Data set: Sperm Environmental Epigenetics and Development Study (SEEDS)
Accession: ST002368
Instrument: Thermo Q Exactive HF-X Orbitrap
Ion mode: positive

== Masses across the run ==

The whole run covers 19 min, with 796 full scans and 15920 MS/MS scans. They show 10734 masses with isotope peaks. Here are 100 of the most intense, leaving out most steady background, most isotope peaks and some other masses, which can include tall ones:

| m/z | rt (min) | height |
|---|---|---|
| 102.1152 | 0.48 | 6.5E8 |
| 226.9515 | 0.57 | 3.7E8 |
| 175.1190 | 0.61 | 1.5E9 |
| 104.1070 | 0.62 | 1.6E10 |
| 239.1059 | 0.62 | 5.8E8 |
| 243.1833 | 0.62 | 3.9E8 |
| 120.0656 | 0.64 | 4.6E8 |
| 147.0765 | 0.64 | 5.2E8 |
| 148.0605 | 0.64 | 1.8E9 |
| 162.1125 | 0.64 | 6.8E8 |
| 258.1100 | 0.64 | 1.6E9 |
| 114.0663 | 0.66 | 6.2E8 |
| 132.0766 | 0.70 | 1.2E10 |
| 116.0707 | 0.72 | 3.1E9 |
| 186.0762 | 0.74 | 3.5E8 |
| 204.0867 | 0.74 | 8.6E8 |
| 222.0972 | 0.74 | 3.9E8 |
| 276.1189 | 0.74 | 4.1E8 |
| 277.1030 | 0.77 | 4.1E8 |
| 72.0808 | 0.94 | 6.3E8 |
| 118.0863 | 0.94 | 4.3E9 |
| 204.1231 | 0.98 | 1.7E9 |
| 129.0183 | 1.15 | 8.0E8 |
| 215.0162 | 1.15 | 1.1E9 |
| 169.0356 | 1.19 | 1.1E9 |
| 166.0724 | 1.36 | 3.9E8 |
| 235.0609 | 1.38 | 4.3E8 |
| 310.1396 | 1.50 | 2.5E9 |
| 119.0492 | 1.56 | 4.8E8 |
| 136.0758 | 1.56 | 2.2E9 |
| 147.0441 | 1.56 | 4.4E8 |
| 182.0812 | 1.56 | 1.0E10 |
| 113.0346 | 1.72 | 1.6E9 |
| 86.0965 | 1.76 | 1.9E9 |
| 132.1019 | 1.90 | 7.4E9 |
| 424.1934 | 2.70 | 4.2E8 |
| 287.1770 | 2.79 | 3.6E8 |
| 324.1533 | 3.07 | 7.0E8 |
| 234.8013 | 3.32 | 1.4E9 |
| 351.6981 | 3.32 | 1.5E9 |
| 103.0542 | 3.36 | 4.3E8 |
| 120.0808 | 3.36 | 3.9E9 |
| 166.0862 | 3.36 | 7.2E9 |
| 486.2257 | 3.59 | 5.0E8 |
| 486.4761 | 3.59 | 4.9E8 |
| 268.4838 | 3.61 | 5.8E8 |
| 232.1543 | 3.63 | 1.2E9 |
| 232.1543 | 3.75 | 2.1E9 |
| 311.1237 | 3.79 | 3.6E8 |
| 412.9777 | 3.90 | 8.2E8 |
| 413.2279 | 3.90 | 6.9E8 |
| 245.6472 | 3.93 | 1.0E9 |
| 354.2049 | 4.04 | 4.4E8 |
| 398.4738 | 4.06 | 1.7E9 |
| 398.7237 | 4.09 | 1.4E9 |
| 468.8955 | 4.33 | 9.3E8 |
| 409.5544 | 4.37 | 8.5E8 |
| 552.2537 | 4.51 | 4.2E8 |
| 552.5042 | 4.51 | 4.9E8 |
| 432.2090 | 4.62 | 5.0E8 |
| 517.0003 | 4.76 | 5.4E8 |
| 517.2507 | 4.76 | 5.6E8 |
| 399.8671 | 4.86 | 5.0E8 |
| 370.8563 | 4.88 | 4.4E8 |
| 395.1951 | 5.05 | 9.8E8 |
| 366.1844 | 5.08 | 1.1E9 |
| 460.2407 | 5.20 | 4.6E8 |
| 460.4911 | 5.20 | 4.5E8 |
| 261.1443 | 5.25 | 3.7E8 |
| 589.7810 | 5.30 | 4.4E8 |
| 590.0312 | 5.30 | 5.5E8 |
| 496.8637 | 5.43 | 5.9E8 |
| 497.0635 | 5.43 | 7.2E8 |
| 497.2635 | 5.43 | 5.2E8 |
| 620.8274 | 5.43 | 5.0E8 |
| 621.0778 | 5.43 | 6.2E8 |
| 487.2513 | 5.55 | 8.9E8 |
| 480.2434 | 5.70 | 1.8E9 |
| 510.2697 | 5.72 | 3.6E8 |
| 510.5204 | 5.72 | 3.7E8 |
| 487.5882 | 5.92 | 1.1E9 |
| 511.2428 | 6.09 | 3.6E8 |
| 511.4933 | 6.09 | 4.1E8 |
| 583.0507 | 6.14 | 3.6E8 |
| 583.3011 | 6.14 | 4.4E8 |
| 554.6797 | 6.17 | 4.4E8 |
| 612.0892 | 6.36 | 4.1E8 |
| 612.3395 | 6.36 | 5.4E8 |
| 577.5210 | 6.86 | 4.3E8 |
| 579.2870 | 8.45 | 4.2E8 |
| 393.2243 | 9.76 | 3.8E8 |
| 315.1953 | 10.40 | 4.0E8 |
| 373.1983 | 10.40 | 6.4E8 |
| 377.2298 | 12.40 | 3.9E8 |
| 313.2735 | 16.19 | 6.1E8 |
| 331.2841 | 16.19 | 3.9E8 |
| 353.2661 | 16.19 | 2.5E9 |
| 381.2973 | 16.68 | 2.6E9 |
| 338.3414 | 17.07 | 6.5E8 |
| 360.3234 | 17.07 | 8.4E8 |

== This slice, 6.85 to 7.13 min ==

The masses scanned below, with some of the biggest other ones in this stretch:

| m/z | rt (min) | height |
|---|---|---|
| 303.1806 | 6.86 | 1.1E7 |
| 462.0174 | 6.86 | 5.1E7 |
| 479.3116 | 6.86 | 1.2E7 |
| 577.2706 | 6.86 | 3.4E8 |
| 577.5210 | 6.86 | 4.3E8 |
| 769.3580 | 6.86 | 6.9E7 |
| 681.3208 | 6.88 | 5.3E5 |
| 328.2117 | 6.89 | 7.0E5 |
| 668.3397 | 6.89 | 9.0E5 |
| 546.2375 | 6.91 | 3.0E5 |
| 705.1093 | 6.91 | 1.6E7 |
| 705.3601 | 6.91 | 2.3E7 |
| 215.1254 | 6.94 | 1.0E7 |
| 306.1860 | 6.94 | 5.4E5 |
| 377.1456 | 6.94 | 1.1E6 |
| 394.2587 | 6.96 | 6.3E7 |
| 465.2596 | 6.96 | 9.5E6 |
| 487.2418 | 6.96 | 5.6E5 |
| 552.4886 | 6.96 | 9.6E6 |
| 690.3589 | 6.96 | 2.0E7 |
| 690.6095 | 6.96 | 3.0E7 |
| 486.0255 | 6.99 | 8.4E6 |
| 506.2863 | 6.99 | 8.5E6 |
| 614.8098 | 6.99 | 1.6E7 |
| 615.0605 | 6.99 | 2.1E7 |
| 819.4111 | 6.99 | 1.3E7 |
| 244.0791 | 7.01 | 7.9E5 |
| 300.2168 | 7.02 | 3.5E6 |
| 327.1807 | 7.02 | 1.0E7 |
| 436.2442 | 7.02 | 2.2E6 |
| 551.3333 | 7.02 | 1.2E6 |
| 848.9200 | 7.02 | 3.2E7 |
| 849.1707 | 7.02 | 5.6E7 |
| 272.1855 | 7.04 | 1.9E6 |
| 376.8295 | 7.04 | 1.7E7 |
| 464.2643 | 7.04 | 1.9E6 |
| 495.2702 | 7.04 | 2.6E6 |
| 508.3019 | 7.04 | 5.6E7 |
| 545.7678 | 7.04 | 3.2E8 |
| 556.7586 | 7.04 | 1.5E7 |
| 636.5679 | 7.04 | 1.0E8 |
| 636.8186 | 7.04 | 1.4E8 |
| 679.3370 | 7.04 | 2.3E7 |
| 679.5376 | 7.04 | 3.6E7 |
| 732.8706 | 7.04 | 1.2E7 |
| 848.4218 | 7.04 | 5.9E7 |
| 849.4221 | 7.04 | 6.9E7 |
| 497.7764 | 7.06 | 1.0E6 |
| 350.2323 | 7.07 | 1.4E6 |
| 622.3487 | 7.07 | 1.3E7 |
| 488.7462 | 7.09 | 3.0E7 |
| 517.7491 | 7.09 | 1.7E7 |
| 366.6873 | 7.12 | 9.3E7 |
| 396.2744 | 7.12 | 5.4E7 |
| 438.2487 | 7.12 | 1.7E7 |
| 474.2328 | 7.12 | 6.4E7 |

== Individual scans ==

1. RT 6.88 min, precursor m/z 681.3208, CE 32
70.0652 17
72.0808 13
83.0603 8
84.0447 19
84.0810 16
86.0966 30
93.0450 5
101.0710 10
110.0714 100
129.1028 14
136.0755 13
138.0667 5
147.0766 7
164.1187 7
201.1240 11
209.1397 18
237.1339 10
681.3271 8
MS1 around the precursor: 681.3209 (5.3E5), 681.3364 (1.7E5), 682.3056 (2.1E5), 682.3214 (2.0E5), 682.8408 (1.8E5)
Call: Small ions: 164.1187 C9H14N3+, 147.0766 C5H11N2O3+, 136.0755 C8H10NO+, 129.1028 C6H13N2O+, 110.0714 C5H8N3+, 101.0710 C4H9N2O+, 86.0966 C5H12N+, 84.0810 C5H10N+, 84.0447 C4H6NO+, 83.0603 C4H7N2+, 72.0808 C4H10N+, 70.0652 C4H8N+. Often a marker: 110.0714 (histidine immonium), 86.0966 (leucine or isoleucine immonium), 84.0810 (lysine or pipecolate immonium); isomers are possible.

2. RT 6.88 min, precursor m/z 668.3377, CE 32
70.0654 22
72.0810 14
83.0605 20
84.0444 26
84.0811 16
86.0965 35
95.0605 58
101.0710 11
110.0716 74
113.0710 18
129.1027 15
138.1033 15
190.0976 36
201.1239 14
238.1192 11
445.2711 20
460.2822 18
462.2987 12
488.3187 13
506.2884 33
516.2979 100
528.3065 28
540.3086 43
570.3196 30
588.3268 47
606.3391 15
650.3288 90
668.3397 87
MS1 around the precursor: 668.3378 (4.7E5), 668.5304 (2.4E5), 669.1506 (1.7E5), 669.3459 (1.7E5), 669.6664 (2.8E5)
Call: Level 4: C34H43F2N7O5 | [M+H]+.
Assigned peaks: 70.0654 C4H8N+ | 72.0810 C4H10N+ | 83.0605 C4H7N2+ | 84.0444 C4H6NO+ | 84.0811 C5H10N+ | 86.0965 C5H12N+ | 95.0605 C5H7N2+ | 101.0710 C4H9N2O+ | 113.0710 C5H9N2O+ | 129.1027 C6H13N2O+ | 190.0976 C10H12N3O+ | 201.1239 C9H17N2O3+ | 650.3288 C34H42F2N7O4+ (H2O lost) | 668.3397 C34H44F2N7O5+ (precursor)

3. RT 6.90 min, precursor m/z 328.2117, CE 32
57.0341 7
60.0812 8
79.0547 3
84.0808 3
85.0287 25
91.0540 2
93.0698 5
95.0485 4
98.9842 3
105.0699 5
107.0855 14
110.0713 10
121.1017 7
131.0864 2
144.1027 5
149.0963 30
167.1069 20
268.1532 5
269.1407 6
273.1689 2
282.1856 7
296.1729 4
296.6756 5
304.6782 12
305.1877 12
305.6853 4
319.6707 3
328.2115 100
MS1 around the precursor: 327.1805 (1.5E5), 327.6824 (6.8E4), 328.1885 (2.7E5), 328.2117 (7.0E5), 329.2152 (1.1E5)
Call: Lipid: CAR 10:2;O (C17H29NO5, [M+H]+).
Assigned peaks: 57.0341 C3H5O+ | 60.0812 C3H10N+ | 79.0547 C6H7+ | 84.0808 C5H10N+ | 85.0287 C4H5O2+ | 91.0540 C7H7+ | 93.0698 C7H9+ | 95.0485 C6H7O+ | 105.0699 C8H9+ | 107.0855 C8H11+ | 121.1017 C9H13+ | 131.0864 C10H11+ | 144.1027 C7H14NO2+ | 149.0963 C10H13O+ | 167.1069 C10H15O2+ | 273.1689 C14H25O5+ (C3H5N lost) | 328.2115 C17H30NO5+ (precursor)

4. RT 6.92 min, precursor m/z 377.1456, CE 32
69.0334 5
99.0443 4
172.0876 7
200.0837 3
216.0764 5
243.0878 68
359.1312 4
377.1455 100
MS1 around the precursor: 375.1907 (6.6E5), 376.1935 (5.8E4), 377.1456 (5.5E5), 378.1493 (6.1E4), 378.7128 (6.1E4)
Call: Level 2: Riboflavin | C17H20N4O6 | [M+H]+ | Cc1cc2nc3c(=O)[nH]c(=O)nc-3n(CC(O)C(O)C(O)CO)c2cc1C. (Organoheterocyclic compounds > Pteridines and derivatives).
Assigned peaks: 69.0334 C4H5O+ | 99.0443 C5H7O2+ | 172.0876 C10H10N3+ | 216.0764 C11H10N3O2+ | 243.0878 C12H11N4O2+ | 377.1455 C17H21N4O6+ (precursor)

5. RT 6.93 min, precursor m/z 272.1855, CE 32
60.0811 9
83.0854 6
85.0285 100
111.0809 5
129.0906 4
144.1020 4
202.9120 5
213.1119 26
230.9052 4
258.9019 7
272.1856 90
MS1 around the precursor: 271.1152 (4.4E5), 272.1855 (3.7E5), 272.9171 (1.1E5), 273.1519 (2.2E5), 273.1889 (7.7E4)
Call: acylcarnitine; CAR 7:1; C14H25NO4; [M+H]+.
Assigned peaks: 60.0811 C3H10N+ | 83.0854 C6H11+ | 85.0285 C4H5O2+ | 111.0809 C7H11O+ | 129.0906 C7H13O2+ | 144.1020 C7H14NO2+ | 213.1119 C11H17O4+ (C3H9N lost) | 272.1856 C14H26NO4+ (precursor)

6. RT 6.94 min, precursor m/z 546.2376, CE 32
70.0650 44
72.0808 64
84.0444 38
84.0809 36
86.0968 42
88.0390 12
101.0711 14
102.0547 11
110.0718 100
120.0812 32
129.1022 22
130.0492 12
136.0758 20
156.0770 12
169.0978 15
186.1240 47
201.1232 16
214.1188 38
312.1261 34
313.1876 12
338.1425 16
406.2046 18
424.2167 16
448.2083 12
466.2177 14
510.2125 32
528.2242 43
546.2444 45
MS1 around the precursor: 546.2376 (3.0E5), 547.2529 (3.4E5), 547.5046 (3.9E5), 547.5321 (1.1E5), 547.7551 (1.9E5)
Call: Small ions: 169.0978 C8H13N2O2+, 156.0770 C6H10N3O2+, 136.0758 C8H10NO+, 129.1022 C6H13N2O+, 120.0812 C8H10N+, 110.0718 C5H8N3+, 102.0547 C4H8NO2+, 101.0711 C4H9N2O+, 88.0390 C3H6NO2+, 86.0968 C5H12N+, 84.0809 C5H10N+, 84.0444 C4H6NO+, 72.0808 C4H10N+, 70.0650 C4H8N+. Often a marker: 136.0758 (tyrosine immonium), 120.0812 (phenylalanine immonium), 110.0718 (histidine immonium); isomers are possible.

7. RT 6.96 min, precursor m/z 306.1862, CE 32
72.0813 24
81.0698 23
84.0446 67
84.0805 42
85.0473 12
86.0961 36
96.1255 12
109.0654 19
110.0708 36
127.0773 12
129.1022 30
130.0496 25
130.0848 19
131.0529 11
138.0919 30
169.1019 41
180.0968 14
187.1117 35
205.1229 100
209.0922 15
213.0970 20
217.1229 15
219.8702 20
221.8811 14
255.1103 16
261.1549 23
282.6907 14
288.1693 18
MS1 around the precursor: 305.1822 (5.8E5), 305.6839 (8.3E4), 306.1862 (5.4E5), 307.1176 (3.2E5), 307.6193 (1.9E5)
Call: Small ions: 169.1019 C13H13+, 130.0496 C5H8NO3+, 129.1022 C6H13N2O+, 109.0654 C7H9O+, 86.0961 C5H12N+, 84.0805 C5H10N+, 84.0446 C4H6NO+, 81.0698 C6H9+, 72.0813 C4H10N+. Often a marker: 86.0961 (leucine or isoleucine immonium), 84.0805 (lysine or pipecolate immonium), 84.0446 (glutamate or glutamine fragment); isomers are possible.

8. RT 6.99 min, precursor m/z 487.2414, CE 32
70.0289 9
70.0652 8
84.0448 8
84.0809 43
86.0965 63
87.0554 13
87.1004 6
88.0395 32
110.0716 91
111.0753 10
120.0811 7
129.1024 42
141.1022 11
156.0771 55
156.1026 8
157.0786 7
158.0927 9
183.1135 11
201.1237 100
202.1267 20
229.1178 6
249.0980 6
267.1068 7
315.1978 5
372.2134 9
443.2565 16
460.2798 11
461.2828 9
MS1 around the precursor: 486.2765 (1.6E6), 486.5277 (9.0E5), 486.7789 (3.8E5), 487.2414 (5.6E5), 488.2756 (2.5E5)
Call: Composition C24H36N2NaO7+; not identified further. This ion alone may not settle the call. (p = 0.97).
Assigned peaks: 70.0289 C3H4NO+ | 70.0652 C4H8N+ | 84.0448 C4H6NO+ | 84.0809 C5H10N+ | 86.0965 C5H12N+ | 87.0554 C3H7N2O+ | 88.0395 C3H6NO2+ | 120.0811 C8H10N+ | 129.1024 C6H13N2O+ | 141.1022 C7H13N2O+ | 156.1026 C8H14NO2+ | 183.1135 C9H15N2O2+ | 201.1237 C9H17N2O3+ | 229.1178 C10H17N2O4+ | 249.0980 C10H17O7+

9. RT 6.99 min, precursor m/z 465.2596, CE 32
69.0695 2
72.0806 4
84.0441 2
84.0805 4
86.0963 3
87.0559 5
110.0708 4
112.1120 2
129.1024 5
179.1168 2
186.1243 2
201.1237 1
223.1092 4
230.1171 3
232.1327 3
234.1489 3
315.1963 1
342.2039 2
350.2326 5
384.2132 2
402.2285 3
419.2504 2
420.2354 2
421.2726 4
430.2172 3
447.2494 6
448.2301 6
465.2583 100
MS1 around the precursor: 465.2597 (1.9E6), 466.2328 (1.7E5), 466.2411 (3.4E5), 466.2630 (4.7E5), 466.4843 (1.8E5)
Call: Composition C24H37N2O7+; not identified further. (p = 0.99).
Assigned peaks: 69.0695 C5H9+ | 72.0806 C4H10N+ | 84.0441 C4H6NO+ | 84.0805 C5H10N+ | 86.0963 C5H12N+ | 87.0559 C3H7N2O+ | 112.1120 C7H14N+ | 129.1024 C6H13N2O+ | 201.1237 C9H17N2O3+ | 230.1171 C14H16NO2+ | 232.1327 C14H18NO2+ | 234.1489 C14H20NO2+ | 315.1963 C20H27O3+ | 342.2039 C18H30O6+• | 350.2326 C20H32NO4+ | 402.2285 C23H32NO5+ (CH5NO2 lost) | 447.2494 C24H35N2O6+ (H2O lost) | 465.2583 C24H37N2O7+ (precursor)

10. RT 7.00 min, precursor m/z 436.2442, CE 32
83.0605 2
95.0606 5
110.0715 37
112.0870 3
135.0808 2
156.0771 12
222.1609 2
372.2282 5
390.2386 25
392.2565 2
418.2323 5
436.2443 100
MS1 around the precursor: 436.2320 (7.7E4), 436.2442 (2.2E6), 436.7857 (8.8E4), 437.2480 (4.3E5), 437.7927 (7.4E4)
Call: C22H34N3O6+; most likely C22H33N3O6 as [M+H]+. No structure assigned. (p = 0.86). Likely class: Carboxylic acids and derivatives.
Assigned peaks: 83.0605 C4H7N2+ | 95.0606 C5H7N2+ | 110.0715 C5H8N3+ | 112.0870 C5H10N3+ | 135.0808 C9H11O+ | 156.0771 C6H10N3O2+ | 222.1609 C12H20N3O+ | 372.2282 C21H30N3O3+ (CH2O2 + H2O lost) | 390.2386 C21H32N3O4+ (CH2O2 lost) | 436.2443 C22H34N3O6+ (precursor)

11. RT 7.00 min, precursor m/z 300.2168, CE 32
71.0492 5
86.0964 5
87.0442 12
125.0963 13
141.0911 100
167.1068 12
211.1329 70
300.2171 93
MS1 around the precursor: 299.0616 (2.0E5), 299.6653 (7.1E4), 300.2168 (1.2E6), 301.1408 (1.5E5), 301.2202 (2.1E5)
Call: Composition C16H30NO4+; not identified further. (p = 0.94).
Assigned peaks: 71.0492 C4H7O+ | 86.0964 C5H12N+ | 87.0442 C4H7O2+ | 125.0963 C8H13O+ | 141.0911 C8H13O2+ | 167.1068 C10H15O2+ | 211.1329 C12H19O3+ (C4H11NO lost) | 300.2171 C16H30NO4+ (precursor)

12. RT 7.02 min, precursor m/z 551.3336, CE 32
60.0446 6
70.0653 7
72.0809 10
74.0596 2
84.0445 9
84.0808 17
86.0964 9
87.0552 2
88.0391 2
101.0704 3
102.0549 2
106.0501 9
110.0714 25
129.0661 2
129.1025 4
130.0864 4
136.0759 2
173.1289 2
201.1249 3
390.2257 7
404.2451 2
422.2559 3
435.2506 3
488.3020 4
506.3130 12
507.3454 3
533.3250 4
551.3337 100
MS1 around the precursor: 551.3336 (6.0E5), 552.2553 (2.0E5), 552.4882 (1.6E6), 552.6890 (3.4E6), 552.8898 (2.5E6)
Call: Mass differences fit CH3NO to 506.3130. Small ions: 173.1289 C8H17N2O2+, 136.0759 C8H10NO+, 130.0864 C6H12NO2+, 129.1025 C6H13N2O+, 129.0661 C5H9N2O2+, 110.0714 C5H8N3+, 106.0501 C3H8NO3+, 102.0549 C4H8NO2+, 88.0391 C3H6NO2+, 87.0552 C3H7N2O+, 86.0964 C5H12N+, 84.0808 C5H10N+, 84.0445 C4H6NO+, 74.0596 C3H8NO+, 72.0809 C4H10N+, 70.0653 C4H8N+, 60.0446 C2H6NO+. Often a marker: 110.0714 (histidine immonium), 86.0964 (leucine or isoleucine immonium), 84.0808 (lysine or pipecolate immonium); isomers are possible. Ranked ion formulas (unconfirmed): C30H43N6O4+, score 0.31. The spectrum may be mixed.

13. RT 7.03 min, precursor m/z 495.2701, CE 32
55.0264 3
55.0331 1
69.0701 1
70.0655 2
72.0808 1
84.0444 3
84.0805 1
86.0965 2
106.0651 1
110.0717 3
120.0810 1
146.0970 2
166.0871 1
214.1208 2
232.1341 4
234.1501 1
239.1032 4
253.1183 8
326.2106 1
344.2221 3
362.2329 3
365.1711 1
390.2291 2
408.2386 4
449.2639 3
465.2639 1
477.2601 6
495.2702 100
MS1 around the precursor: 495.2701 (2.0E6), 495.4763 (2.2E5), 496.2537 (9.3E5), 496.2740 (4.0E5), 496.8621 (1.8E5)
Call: Formula C25H38N2O8 ([M+H]+), rings plus double bonds: 8. No structure assigned.
Assigned peaks: 69.0701 C5H9+ | 70.0655 C4H8N+ | 72.0808 C4H10N+ | 84.0444 C4H6NO+ | 84.0805 C5H10N+ | 86.0965 C5H12N+ | 106.0651 C7H8N+ | 120.0810 C8H10N+ | 146.0970 C10H12N+ | 166.0871 C9H12NO2+ | 232.1341 C14H18NO2+ | 239.1032 C11H15N2O4+ | 253.1183 C12H17N2O4+ | 326.2106 C21H28NO2+ | 344.2221 C21H30NO3+ | 362.2329 C21H32NO4+ | 365.1711 C18H25N2O6+ | 390.2291 C22H32NO5+ | 408.2386 C22H34NO6+ (C3H5NO2 lost) | 449.2639 C24H37N2O6+ (CH2O2 lost) | 477.2601 C25H37N2O7+ (H2O lost) | 495.2702 C25H39N2O8+ (precursor)

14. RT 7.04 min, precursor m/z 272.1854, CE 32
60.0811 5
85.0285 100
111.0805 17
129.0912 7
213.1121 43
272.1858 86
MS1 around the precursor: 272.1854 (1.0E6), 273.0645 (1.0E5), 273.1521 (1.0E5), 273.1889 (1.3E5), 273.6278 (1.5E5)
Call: acylcarnitine; CAR 7:1; C14H25NO4; [M+H]+. The chain is known only by its carbons and double bonds.
Assigned peaks: 60.0811 C3H10N+ | 85.0285 C4H5O2+ | 111.0805 C7H11O+ | 129.0912 C7H13O2+ | 213.1121 C11H17O4+ (C3H9N lost) | 272.1858 C14H26NO4+ (precursor)

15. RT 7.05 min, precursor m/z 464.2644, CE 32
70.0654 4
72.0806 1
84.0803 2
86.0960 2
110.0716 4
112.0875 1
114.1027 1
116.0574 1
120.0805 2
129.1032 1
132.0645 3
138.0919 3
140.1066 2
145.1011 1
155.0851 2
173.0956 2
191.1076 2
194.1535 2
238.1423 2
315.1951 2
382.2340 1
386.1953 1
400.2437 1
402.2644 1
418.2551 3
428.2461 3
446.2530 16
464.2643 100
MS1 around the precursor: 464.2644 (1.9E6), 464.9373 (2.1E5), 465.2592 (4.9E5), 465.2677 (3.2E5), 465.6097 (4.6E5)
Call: Ion formula probably C25H38NO7+. (p = 0.61).
Assigned peaks: 70.0654 C4H8N+ | 72.0806 C4H10N+ | 84.0803 C5H10N+ | 86.0960 C5H12N+ | 120.0805 C8H10N+ | 138.0919 C8H12NO+ | 140.1066 C8H14NO+ | 145.1011 C11H13+ | 155.0851 C12H11+ | 173.0956 C12H13O+ | 191.1076 C12H15O2+ | 194.1535 C12H20NO+ | 315.1951 C20H27O3+ | 386.1953 C22H28NO5+ | 402.2644 C24H36NO4+ (CH2O3 lost) | 446.2530 C25H36NO6+ (H2O lost) | 464.2643 C25H38NO7+ (precursor)

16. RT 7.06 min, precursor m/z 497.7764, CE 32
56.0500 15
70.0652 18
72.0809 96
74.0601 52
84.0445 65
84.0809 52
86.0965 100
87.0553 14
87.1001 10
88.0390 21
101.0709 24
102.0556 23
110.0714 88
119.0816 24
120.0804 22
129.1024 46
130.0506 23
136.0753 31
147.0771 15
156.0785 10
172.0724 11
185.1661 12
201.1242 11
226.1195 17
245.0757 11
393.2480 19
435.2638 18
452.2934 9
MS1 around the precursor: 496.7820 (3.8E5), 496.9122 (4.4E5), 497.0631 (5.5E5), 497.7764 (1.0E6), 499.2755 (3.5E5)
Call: Small ions: 147.0771 C5H11N2O3+, 130.0506 C5H8NO3+, 129.1024 C6H13N2O+, 120.0804 C8H10N+, 119.0816 C4H11N2O2+, 110.0714 C5H8N3+, 102.0556 C4H8NO2+, 101.0709 C4H9N2O+, 88.0390 C3H6NO2+, 87.0553 C3H7N2O+, 86.0965 C5H12N+, 84.0809 C5H10N+, 84.0445 C4H6NO+, 74.0601 C3H8NO+, 72.0809 C4H10N+, 70.0652 C4H8N+, 56.0500 C3H6N+. Often a marker: 120.0804 (phenylalanine immonium), 110.0714 (histidine immonium), 86.0965 (leucine or isoleucine immonium); isomers are possible. The spectrum may be mixed.

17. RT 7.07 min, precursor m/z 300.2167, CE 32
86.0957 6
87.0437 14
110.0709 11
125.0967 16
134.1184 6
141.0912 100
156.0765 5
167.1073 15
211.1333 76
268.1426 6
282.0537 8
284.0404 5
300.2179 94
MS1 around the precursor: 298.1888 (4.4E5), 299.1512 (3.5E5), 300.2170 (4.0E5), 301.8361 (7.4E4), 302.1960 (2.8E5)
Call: Composition C16H30NO4+; not identified further. (p = 0.94).
Assigned peaks: 86.0957 C5H12N+ | 87.0437 C4H7O2+ | 125.0967 C8H13O+ | 134.1184 C6H16NO2+ | 141.0912 C8H13O2+ | 167.1073 C10H15O2+ | 211.1333 C12H19O3+ (C4H11NO lost) | 300.2179 C16H30NO4+ (precursor)

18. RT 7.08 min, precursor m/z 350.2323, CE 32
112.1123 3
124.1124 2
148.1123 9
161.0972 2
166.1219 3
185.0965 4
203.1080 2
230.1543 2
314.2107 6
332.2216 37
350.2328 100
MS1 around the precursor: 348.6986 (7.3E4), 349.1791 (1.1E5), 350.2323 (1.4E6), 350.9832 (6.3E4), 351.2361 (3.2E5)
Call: Composition C20H32NO4+; not identified further. (p = 0.99).
Assigned peaks: 112.1123 C7H14N+ | 124.1124 C8H14N+ | 148.1123 C10H14N+ | 161.0972 C11H13O+ | 166.1219 C10H16NO+ | 185.0965 C13H13O+ | 230.1543 C15H20NO+ | 314.2107 C20H28NO2+ (2 H2O lost) | 332.2216 C20H30NO3+ (H2O lost) | 350.2328 C20H32NO4+ (precursor)

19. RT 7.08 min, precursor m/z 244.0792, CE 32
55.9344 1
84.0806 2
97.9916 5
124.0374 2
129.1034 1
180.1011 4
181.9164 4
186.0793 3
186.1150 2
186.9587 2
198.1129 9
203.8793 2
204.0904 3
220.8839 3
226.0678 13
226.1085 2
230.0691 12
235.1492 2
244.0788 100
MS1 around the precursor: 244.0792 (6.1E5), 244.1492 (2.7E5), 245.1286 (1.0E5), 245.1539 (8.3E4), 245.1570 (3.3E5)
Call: Composition C8H15NNaO6+; not identified further.

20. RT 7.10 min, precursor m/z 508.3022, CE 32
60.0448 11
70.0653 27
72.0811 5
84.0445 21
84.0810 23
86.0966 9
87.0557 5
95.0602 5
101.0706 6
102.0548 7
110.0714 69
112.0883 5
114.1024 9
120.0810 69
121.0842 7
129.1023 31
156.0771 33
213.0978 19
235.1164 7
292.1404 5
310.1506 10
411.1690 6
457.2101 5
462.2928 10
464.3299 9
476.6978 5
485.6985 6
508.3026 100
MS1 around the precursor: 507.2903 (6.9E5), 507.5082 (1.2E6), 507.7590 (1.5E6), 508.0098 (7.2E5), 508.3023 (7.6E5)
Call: Ion formula probably C26H42N3O7+. A better scan would help confirm this. (p = 0.74) The spectrum may be mixed.
Assigned peaks: 60.0448 C2H6NO+ | 70.0653 C4H8N+ | 72.0811 C4H10N+ | 84.0445 C4H6NO+ | 84.0810 C5H10N+ | 86.0966 C5H12N+ | 87.0557 C3H7N2O+ | 95.0602 C5H7N2+ | 101.0706 C4H9N2O+ | 102.0548 C4H8NO2+ | 110.0714 C5H8N3+ | 114.1024 C5H12N3+ | 120.0810 C8H10N+ | 129.1023 C6H13N2O+ | 156.0771 C6H10N3O2+ | 213.0978 C7H17O7+ | 292.1404 C12H22NO7+ | 508.3026 C26H42N3O7+ (precursor)

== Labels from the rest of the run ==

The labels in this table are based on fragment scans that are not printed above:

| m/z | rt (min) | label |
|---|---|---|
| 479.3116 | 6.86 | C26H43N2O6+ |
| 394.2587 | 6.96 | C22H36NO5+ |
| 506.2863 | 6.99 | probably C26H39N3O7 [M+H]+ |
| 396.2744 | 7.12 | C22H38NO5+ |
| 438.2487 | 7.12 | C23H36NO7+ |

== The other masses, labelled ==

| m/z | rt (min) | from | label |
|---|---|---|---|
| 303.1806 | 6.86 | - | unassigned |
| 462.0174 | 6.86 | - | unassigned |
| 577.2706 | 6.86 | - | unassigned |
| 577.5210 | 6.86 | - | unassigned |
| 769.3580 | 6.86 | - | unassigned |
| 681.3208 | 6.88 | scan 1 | unassigned |
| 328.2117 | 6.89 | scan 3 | CAR 10:2;O, C17H29NO5 [M+H]+ |
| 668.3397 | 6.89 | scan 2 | probably C34H43F2N7O5 [M+H]+ |
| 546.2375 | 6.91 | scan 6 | unassigned |
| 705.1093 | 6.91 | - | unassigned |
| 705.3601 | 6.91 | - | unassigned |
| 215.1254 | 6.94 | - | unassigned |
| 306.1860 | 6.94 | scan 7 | unassigned |
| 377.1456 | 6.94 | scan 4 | putatively Riboflavin, C17H20N4O6 [M+H]+ |
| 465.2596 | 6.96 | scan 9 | C24H37N2O7+ |
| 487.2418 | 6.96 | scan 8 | probably C24H36N2NaO7+ |
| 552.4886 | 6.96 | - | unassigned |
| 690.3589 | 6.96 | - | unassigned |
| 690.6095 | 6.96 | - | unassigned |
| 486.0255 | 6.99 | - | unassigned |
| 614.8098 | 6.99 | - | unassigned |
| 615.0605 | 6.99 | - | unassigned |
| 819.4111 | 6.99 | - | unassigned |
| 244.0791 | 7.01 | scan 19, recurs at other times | probably C8H15NNaO6+ (perhaps background, or a peak's tail) |
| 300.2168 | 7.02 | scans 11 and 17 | C16H30NO4+ |
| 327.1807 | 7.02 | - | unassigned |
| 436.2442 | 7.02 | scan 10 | probably C22H33N3O6 [M+H]+ |
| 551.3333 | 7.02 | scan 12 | unassigned |
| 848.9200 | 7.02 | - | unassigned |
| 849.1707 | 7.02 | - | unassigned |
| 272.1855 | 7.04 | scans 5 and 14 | CAR 7:1, C14H25NO4 [M+H]+ |
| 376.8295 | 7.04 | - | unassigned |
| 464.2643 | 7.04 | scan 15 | tentatively C25H38NO7+ |
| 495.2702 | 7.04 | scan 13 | probably C25H38N2O8 [M+H]+ |
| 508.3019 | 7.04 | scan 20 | tentatively C26H42N3O7+ (the spectrum may be mixed) |
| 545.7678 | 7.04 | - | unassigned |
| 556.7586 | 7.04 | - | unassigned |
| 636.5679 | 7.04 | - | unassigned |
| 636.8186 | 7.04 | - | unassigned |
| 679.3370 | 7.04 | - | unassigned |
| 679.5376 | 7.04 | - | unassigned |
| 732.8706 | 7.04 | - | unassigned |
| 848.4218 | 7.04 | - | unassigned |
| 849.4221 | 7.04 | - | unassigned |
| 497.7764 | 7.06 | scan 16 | unassigned |
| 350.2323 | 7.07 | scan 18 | C20H32NO4+ |
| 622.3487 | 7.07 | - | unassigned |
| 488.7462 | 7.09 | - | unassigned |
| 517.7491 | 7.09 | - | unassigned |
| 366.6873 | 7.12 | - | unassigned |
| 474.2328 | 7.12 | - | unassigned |